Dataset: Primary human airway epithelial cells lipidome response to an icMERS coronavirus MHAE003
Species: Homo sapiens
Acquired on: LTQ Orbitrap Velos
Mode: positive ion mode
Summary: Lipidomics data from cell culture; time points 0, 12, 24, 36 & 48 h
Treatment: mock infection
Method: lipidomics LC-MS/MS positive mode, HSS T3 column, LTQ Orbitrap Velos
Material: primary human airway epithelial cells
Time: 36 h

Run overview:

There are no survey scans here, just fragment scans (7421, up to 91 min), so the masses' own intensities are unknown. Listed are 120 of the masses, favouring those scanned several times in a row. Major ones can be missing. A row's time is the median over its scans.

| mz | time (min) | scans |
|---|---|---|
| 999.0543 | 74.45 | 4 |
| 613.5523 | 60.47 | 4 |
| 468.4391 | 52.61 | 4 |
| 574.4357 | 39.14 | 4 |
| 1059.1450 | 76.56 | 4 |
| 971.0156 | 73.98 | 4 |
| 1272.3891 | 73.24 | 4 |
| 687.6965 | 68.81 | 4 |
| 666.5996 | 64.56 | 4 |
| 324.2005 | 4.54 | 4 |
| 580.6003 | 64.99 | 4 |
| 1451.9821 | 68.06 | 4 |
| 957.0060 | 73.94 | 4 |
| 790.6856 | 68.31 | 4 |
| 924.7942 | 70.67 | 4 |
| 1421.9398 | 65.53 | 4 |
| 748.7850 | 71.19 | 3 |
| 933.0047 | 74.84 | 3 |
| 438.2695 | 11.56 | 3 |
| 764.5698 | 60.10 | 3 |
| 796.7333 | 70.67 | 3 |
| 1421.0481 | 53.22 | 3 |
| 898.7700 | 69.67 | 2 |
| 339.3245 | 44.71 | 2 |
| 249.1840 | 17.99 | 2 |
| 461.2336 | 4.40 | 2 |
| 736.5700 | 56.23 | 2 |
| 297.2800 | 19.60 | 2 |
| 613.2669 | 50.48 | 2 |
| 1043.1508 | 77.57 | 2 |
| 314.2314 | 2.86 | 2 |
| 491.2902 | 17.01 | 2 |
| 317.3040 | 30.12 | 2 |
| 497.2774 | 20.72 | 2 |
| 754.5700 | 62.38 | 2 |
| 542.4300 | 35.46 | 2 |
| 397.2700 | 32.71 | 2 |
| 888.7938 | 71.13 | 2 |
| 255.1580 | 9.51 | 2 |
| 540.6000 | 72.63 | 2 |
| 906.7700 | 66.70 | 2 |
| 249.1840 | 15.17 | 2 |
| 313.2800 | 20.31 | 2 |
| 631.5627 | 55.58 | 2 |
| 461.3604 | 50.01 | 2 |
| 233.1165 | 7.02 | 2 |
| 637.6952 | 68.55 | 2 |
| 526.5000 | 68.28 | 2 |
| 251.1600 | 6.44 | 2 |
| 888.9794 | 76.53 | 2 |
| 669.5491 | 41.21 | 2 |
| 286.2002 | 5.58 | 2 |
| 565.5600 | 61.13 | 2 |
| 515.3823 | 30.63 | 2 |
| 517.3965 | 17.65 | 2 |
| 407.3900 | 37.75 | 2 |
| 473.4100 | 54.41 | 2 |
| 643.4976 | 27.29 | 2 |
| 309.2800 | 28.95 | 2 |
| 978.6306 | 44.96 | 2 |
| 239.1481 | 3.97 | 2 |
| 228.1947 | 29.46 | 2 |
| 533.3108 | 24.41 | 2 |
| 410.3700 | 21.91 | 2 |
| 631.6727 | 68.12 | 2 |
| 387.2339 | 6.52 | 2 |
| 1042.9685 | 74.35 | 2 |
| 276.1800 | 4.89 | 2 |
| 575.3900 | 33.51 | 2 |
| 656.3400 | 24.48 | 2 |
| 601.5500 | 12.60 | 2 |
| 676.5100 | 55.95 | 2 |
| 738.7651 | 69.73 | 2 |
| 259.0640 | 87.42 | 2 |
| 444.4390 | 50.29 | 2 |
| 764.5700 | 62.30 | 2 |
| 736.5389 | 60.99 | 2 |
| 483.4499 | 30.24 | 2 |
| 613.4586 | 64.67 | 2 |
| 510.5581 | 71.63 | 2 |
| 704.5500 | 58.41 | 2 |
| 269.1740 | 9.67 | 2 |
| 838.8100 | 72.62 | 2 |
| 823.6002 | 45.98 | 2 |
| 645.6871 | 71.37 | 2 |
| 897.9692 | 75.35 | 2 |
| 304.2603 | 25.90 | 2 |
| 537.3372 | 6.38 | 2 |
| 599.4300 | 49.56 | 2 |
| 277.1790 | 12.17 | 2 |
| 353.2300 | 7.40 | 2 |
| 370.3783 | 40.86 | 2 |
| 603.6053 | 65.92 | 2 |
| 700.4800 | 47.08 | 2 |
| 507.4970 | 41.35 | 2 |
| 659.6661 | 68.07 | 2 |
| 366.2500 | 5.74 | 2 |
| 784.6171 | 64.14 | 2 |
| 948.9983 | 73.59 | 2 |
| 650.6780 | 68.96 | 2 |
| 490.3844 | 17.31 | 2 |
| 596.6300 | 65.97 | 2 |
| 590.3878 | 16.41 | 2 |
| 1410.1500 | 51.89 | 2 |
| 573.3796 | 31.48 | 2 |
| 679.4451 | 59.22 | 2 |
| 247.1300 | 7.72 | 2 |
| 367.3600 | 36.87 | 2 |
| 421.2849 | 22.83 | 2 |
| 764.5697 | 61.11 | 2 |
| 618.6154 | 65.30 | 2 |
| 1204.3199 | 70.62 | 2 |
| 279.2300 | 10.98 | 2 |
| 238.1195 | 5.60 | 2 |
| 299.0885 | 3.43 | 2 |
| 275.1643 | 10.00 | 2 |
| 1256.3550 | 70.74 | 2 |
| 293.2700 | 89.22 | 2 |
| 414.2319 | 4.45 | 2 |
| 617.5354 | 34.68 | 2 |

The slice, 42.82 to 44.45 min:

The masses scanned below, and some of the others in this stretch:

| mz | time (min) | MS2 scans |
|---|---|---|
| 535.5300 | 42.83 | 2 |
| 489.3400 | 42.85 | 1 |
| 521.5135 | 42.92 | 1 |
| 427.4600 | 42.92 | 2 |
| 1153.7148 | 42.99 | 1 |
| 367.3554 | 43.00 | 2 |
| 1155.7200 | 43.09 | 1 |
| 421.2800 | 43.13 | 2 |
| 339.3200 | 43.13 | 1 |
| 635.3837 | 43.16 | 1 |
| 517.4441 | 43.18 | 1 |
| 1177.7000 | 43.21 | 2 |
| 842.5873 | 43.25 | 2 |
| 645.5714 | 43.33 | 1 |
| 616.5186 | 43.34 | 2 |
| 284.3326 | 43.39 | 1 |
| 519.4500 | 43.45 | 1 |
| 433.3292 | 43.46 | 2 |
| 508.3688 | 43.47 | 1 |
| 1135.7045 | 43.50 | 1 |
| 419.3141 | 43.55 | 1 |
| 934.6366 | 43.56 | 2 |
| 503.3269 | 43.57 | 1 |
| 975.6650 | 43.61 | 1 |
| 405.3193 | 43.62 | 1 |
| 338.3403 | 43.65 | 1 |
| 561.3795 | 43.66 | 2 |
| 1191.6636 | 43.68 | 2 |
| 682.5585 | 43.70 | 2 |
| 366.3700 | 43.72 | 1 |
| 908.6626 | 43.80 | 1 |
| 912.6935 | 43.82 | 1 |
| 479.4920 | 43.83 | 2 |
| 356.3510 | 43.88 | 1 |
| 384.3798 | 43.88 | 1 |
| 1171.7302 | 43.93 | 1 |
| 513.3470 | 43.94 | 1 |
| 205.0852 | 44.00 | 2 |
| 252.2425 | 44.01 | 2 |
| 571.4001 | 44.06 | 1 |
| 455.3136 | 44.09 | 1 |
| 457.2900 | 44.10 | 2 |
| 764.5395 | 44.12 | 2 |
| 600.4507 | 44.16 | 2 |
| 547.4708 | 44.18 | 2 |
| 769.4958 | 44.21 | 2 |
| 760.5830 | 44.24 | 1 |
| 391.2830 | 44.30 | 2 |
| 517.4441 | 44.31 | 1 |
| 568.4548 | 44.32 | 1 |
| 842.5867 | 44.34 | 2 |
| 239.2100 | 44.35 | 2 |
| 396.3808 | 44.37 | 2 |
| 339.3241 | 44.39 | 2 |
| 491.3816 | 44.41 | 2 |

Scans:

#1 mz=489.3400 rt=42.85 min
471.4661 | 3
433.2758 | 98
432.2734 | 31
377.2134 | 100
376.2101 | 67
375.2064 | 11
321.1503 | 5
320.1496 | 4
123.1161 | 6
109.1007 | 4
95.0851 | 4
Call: Formula candidates: C26H49O8+ 0.54. Top candidate: [M+H]+ of C26H48O8. Assuming C26H49O8+: assigned ions: 433.2758 C22H41O8+, 377.2134 C18H33O8+, 123.1161 C9H15+.

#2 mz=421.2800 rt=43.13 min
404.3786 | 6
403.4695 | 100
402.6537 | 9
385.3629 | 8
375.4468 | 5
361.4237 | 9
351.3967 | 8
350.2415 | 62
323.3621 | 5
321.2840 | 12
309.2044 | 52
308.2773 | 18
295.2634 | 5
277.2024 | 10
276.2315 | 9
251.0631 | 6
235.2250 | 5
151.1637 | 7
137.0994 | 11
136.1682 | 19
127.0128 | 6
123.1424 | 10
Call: Tentative composition C27H37N2O2+. A better scan would help confirm this. Much of the strong signal is not assigned to this ion.

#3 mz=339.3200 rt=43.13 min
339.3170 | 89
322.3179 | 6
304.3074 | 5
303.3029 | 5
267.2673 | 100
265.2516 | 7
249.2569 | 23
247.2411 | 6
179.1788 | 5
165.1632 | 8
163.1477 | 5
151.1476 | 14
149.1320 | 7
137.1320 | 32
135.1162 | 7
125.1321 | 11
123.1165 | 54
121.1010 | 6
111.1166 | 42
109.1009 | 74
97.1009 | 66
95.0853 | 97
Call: Low-mass fragments fit 137.1320 C10H17+, 135.1162 C10H15+, 125.1321 C9H17+, 123.1165 C9H15+, 121.1010 C9H13+, 111.1166 C8H15+, 109.1009 C8H13+, 97.1009 C7H13+, 95.0853 C7H11+.

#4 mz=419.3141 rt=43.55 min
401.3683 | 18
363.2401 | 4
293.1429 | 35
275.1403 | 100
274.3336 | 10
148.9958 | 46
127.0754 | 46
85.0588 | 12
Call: Ion formula C26H43O4+; adduct and structure open. A better scan would help confirm this. Much of the strong signal is not assigned to this ion.

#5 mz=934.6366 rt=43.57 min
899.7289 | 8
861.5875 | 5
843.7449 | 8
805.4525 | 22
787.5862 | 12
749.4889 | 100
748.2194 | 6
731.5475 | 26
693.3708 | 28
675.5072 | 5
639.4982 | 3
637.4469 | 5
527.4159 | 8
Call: Tentative composition C56H88NO10+. A better scan would help confirm this. Confidence 0.80.
Fragment ions: 861.5875 = C53H81O9+ loss of C3H7NO | 787.5862 = C51H79O6+ | 749.4889 = C45H67NO8+• | 731.5475 = C44H75O8+ | 637.4469 = C40H61O6+

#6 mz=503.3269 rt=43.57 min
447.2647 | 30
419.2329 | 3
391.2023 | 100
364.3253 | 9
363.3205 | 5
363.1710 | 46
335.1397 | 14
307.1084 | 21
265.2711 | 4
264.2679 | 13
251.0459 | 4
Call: [M+H]+ of C30H47O4P; best candidate, uncertain: bis(2,4-ditert-butylphenyl) ethyl phosphate, CCOP(=O)(Oc1ccc(C(C)(C)C)cc1C(C)(C)C)Oc1ccc(C(C)(C)C)cc1C(C)(C)C. Confidence 0.64. Likely class: Organic phosphoric acids and derivatives.
Fragment ions: 447.2647 = C26H40O4P+ loss of C4H8 | 391.2023 = C22H32O4P+ | 363.1710 = C20H28O4P+ | 335.1397 = C18H24O4P+ | 307.1084 = C16H20O4P+
Chance of each structure for C30H47O4P [M+H]+: bis(2,4-ditert-butylphenyl) ethyl phosphate, CCOP(=O)(Oc1ccc(C(C)(C)C)cc1C(C)(C)C)Oc1ccc(C(C)(C)C)cc1C(C)(C)C 64% | not listed 36%

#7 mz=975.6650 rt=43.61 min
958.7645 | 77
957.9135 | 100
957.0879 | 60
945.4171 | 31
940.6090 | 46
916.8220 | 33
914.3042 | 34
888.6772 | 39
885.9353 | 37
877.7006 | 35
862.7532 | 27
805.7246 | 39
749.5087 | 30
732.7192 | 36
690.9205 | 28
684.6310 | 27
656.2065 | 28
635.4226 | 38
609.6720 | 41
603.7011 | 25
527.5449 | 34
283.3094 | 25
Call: Tentative composition C58H91N2O10+. This ion alone may not settle the call. Much of the strong signal is not assigned to this ion.

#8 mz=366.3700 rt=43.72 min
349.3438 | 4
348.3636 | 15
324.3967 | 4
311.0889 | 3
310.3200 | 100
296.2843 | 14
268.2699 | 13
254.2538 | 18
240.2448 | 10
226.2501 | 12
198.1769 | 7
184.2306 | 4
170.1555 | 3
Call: Tentative composition C24H48NO+. A better scan would help confirm this. Confidence 0.70.
Fragment ions: 349.3438 = C24H45O+ loss of NH3 | 348.3636 = C24H46N+ loss of H2O

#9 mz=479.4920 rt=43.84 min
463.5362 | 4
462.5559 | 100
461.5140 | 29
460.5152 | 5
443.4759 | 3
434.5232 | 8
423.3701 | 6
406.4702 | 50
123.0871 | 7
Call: Ion formula C31H63N2O+; adduct and structure open. A better scan would help confirm this. Much of the strong signal is not assigned to this ion.

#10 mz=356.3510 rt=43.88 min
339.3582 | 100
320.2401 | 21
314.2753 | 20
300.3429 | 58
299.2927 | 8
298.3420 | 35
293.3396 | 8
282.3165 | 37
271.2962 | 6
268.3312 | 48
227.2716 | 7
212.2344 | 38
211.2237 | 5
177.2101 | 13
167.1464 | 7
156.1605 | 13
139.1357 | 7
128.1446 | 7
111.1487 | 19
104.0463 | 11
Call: Ion formula C22H46NO2+; adduct and structure open. Much of the strong signal is not assigned to this ion.

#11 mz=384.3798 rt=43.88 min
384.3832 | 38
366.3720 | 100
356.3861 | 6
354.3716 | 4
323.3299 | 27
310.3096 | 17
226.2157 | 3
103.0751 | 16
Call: A weak lead: NAE 22:0, C24H49NO2, [M+H]+. Confidence 0.51.
Fragment ions: 384.3832 = C24H50NO2+ precursor | 366.3720 = C24H48NO+ loss of H2O | 356.3861 = C23H50NO+ loss of CO | 354.3716 = C23H48NO+ loss of CH2O | 323.3299 = C22H43O+ loss of C2H7NO | 310.3096 = C20H40NO+ loss of C4H10O | 103.0751 = C5H11O2+

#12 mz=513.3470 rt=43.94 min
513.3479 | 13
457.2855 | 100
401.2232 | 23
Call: Tentative composition C32H50O3P+. Confidence 0.72.
Fragment ions: 513.3479 = C32H50O3P+ precursor | 457.2855 = C28H42O3P+ loss of C4H8 | 401.2232 = C24H34O3P+
Chance of each structure for C32H49O3P [M+H]+: CC(C)COp1oc2c(C(C)(C)C)cc(C(C)(C)C)cc2c2cc(C(C)(C)C)cc(C(C)(C)C)c2o1 12% | CCCCOp1oc2c(C(C)(C)C)cc(C(C)(C)C)cc2c2cc(C(C)(C)C)cc(C(C)(C)C)c2o1 (in silico) 8% | CC(C)COp1oc2c(CC(C)C)cc(CC(C)C)cc2c2cc(CC(C)C)cc(CC(C)C)c2o1 4% | not listed 76%

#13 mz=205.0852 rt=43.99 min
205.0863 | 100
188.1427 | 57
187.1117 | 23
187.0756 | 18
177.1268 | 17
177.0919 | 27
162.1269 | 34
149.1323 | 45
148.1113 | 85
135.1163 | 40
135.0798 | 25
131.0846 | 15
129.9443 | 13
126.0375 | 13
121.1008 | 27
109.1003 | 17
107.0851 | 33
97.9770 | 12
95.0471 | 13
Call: Tentative composition C12H13O3+. A better scan would help confirm this.

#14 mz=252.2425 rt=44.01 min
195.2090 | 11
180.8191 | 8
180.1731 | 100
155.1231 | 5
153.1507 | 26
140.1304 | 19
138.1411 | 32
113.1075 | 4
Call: Likely formula C15H29N3 ([M+H]+, ion C15H30N3+). A better scan would help confirm this. Confidence 0.91.
Fragment ions: 195.2090 = C14H27+ loss of CH3N3 | 180.1731 = C12H22N+ loss of C3H8N2

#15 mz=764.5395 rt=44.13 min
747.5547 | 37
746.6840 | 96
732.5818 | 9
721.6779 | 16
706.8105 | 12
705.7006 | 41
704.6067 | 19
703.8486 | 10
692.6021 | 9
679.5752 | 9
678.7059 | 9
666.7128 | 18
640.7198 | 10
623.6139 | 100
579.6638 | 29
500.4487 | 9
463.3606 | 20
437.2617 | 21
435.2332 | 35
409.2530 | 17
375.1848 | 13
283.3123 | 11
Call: Tentative composition C40H79NO10P+. Much of the strong signal is not assigned to this ion.

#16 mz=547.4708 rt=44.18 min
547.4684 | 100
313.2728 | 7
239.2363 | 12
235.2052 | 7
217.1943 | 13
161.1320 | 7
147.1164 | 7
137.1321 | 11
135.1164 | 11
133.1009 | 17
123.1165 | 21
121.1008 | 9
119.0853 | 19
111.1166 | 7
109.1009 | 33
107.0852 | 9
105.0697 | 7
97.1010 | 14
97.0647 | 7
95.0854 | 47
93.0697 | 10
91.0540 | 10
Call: Tentative composition C35H63O4+.
Fragment ions: 547.4684 = C35H63O4+ precursor | 313.2728 = C19H37O3+ | 239.2363 = C16H31O+ | 235.2052 = C16H27O+ | 217.1943 = C16H25+ | 161.1320 = C12H17+ | 147.1164 = C11H15+ | 137.1321 = C10H17+ | 135.1164 = C10H15+ | 133.1009 = C10H13+ | 123.1165 = C9H15+ | 121.1008 = C9H13+ | 119.0853 = C9H11+ | 111.1166 = C8H15+ | 109.1009 = C8H13+ | 107.0852 = C8H11+ | 105.0697 = C8H9+ | 97.1010 = C7H13+ | 97.0647 = C6H9O+ | 95.0854 = C7H11+ | 93.0697 = C7H9+ | 91.0540 = C7H7+

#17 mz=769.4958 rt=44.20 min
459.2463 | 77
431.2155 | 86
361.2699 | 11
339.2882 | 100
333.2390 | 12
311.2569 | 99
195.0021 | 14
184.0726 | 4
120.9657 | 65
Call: Tentative composition C40H75NaO10P+. Confidence 0.69. Likely class: Glycerophospholipids.
Fragment ions: 361.2699 = C21H38NaO3+ | 195.0021 = C3H9NaO6P+

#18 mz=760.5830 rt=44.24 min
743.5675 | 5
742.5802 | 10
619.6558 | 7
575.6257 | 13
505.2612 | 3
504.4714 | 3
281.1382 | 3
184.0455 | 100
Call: Ion formula C42H83NO8P+; adduct and structure open.

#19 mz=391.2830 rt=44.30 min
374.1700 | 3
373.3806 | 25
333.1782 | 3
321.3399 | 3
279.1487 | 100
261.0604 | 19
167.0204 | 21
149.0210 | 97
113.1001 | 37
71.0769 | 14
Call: Tentative composition C24H39O4+. Much of the strong signal is not assigned to this ion.

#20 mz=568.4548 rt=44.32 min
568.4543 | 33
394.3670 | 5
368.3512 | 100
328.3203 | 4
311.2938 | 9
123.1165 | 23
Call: Likely formula C33H61NO6 ([M+H]+, ion C33H62NO6+). Confidence 0.83.
Fragment ions: 568.4543 = C33H62NO6+ precursor | 394.3670 = C25H48NO2+ | 368.3512 = C23H46NO2+ | 328.3203 = C20H42NO2+ | 311.2938 = C20H39O2+ | 123.1165 = C9H15+
Chance of each structure for C33H61NO6 [M+H]+: CCCCCCCCCCCCCCCCCC(=O)OCCN1C(C)(C)CC(OC(=O)CCC(=O)O)CC1(C)C (in silico) 21% | not listed 79%

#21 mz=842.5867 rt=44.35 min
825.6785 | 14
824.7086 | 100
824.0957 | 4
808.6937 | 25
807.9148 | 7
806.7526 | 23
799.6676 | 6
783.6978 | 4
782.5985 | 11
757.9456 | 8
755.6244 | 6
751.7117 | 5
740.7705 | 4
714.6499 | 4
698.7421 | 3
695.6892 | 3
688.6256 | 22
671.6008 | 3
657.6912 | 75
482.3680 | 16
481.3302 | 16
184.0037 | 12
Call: Tentative composition C46H85NO10P+. A better scan would help confirm this. Much of the strong signal is not assigned to this ion.

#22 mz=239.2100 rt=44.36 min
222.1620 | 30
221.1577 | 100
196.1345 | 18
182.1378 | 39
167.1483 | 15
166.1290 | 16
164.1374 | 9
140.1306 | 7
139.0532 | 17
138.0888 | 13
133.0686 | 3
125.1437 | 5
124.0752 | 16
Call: Ion formula C14H27N2O+; adduct and structure open. A better scan would help confirm this. Much of the strong signal is not assigned to this ion.

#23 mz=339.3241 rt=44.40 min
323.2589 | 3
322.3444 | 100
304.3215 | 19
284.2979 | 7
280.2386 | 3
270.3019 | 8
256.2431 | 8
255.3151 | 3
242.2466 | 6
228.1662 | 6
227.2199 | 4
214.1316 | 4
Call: Tentative composition C22H43O2+. A better scan would help confirm this. Much of the strong signal is not assigned to this ion.

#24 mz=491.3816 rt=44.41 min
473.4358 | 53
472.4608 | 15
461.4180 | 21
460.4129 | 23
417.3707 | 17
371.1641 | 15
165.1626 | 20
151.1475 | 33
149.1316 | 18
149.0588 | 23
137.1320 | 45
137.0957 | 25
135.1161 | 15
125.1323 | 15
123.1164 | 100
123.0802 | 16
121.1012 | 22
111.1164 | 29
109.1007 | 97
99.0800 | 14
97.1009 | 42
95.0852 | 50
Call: Low-mass fragments fit 151.1475 C11H19+, 149.1316 C11H17+, 137.1320 C10H17+, 135.1161 C10H15+, 125.1323 C9H17+, 123.1164 C9H15+, 121.1012 C9H13+, 111.1164 C8H15+, 109.1007 C8H13+, 97.1009 C7H13+, 95.0852 C7H11+.

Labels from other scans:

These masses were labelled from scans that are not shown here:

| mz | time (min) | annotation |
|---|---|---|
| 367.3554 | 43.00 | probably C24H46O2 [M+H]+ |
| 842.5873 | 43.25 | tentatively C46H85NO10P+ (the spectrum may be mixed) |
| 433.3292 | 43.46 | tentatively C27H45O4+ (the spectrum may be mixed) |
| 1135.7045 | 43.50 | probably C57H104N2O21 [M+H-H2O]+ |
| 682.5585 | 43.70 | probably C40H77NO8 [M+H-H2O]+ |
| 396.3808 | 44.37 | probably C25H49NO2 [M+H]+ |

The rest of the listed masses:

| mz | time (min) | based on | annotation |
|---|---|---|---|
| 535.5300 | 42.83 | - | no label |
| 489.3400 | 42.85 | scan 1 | no label |
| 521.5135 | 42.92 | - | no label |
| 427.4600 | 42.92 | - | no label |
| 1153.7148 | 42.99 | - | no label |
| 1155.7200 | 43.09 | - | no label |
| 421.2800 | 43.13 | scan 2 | tentatively C27H37N2O2+ (the spectrum may be mixed) |
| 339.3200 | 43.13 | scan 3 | no label |
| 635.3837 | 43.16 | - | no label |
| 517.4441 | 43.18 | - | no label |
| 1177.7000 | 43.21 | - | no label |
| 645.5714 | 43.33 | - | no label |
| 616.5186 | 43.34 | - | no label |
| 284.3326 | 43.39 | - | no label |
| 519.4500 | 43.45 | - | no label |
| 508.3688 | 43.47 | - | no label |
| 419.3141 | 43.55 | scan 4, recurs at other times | probably C26H43O4+ (the spectrum may be mixed) (perhaps background, or a peak's tail) |
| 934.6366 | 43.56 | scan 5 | tentatively C56H88NO10+ |
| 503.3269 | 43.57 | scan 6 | tentatively bis(2,4-ditert-butylphenyl) ethyl phosphate, C30H47O4P [M+H]+, usually a lab contaminant |
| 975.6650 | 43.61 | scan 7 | tentatively C58H91N2O10+ (the spectrum may be mixed) |
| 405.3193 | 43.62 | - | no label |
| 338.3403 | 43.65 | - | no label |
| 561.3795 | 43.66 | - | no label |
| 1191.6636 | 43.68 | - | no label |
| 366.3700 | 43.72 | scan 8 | tentatively C24H48NO+ |
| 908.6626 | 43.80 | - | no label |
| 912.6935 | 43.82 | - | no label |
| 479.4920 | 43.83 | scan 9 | probably C31H63N2O+ (the spectrum may be mixed) |
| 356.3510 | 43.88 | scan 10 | probably C22H46NO2+ (the spectrum may be mixed) |
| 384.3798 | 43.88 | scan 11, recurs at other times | tentatively NAE 22:0, C24H49NO2 [M+H]+ (perhaps background, or a peak's tail) |
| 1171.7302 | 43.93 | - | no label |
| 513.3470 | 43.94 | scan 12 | tentatively C32H50O3P+ |
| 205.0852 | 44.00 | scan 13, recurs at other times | tentatively C12H13O3+ (perhaps background, or a peak's tail) |
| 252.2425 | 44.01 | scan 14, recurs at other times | probably C15H29N3 [M+H]+ (perhaps background, or a peak's tail) |
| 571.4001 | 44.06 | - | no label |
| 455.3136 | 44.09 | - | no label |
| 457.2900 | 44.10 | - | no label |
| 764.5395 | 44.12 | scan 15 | tentatively C40H79NO10P+ (the spectrum may be mixed) |
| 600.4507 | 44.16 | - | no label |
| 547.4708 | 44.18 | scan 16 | tentatively C35H63O4+ |
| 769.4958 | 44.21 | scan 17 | tentatively C40H75NaO10P+ |
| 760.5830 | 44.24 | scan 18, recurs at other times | probably C42H83NO8P+ (perhaps background, or a peak's tail) |
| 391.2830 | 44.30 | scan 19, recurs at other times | tentatively C24H39O4+ (the spectrum may be mixed) (perhaps background, or a peak's tail) |
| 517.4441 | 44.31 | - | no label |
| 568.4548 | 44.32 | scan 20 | probably C33H61NO6 [M+H]+ |
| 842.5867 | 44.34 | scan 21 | tentatively C46H85NO10P+ (the spectrum may be mixed) |
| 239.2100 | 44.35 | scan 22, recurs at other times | probably C14H27N2O+ (the spectrum may be mixed) (perhaps background, or a peak's tail) |
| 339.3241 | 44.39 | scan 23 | tentatively C22H43O2+ (the spectrum may be mixed) |
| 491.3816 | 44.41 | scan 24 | no label |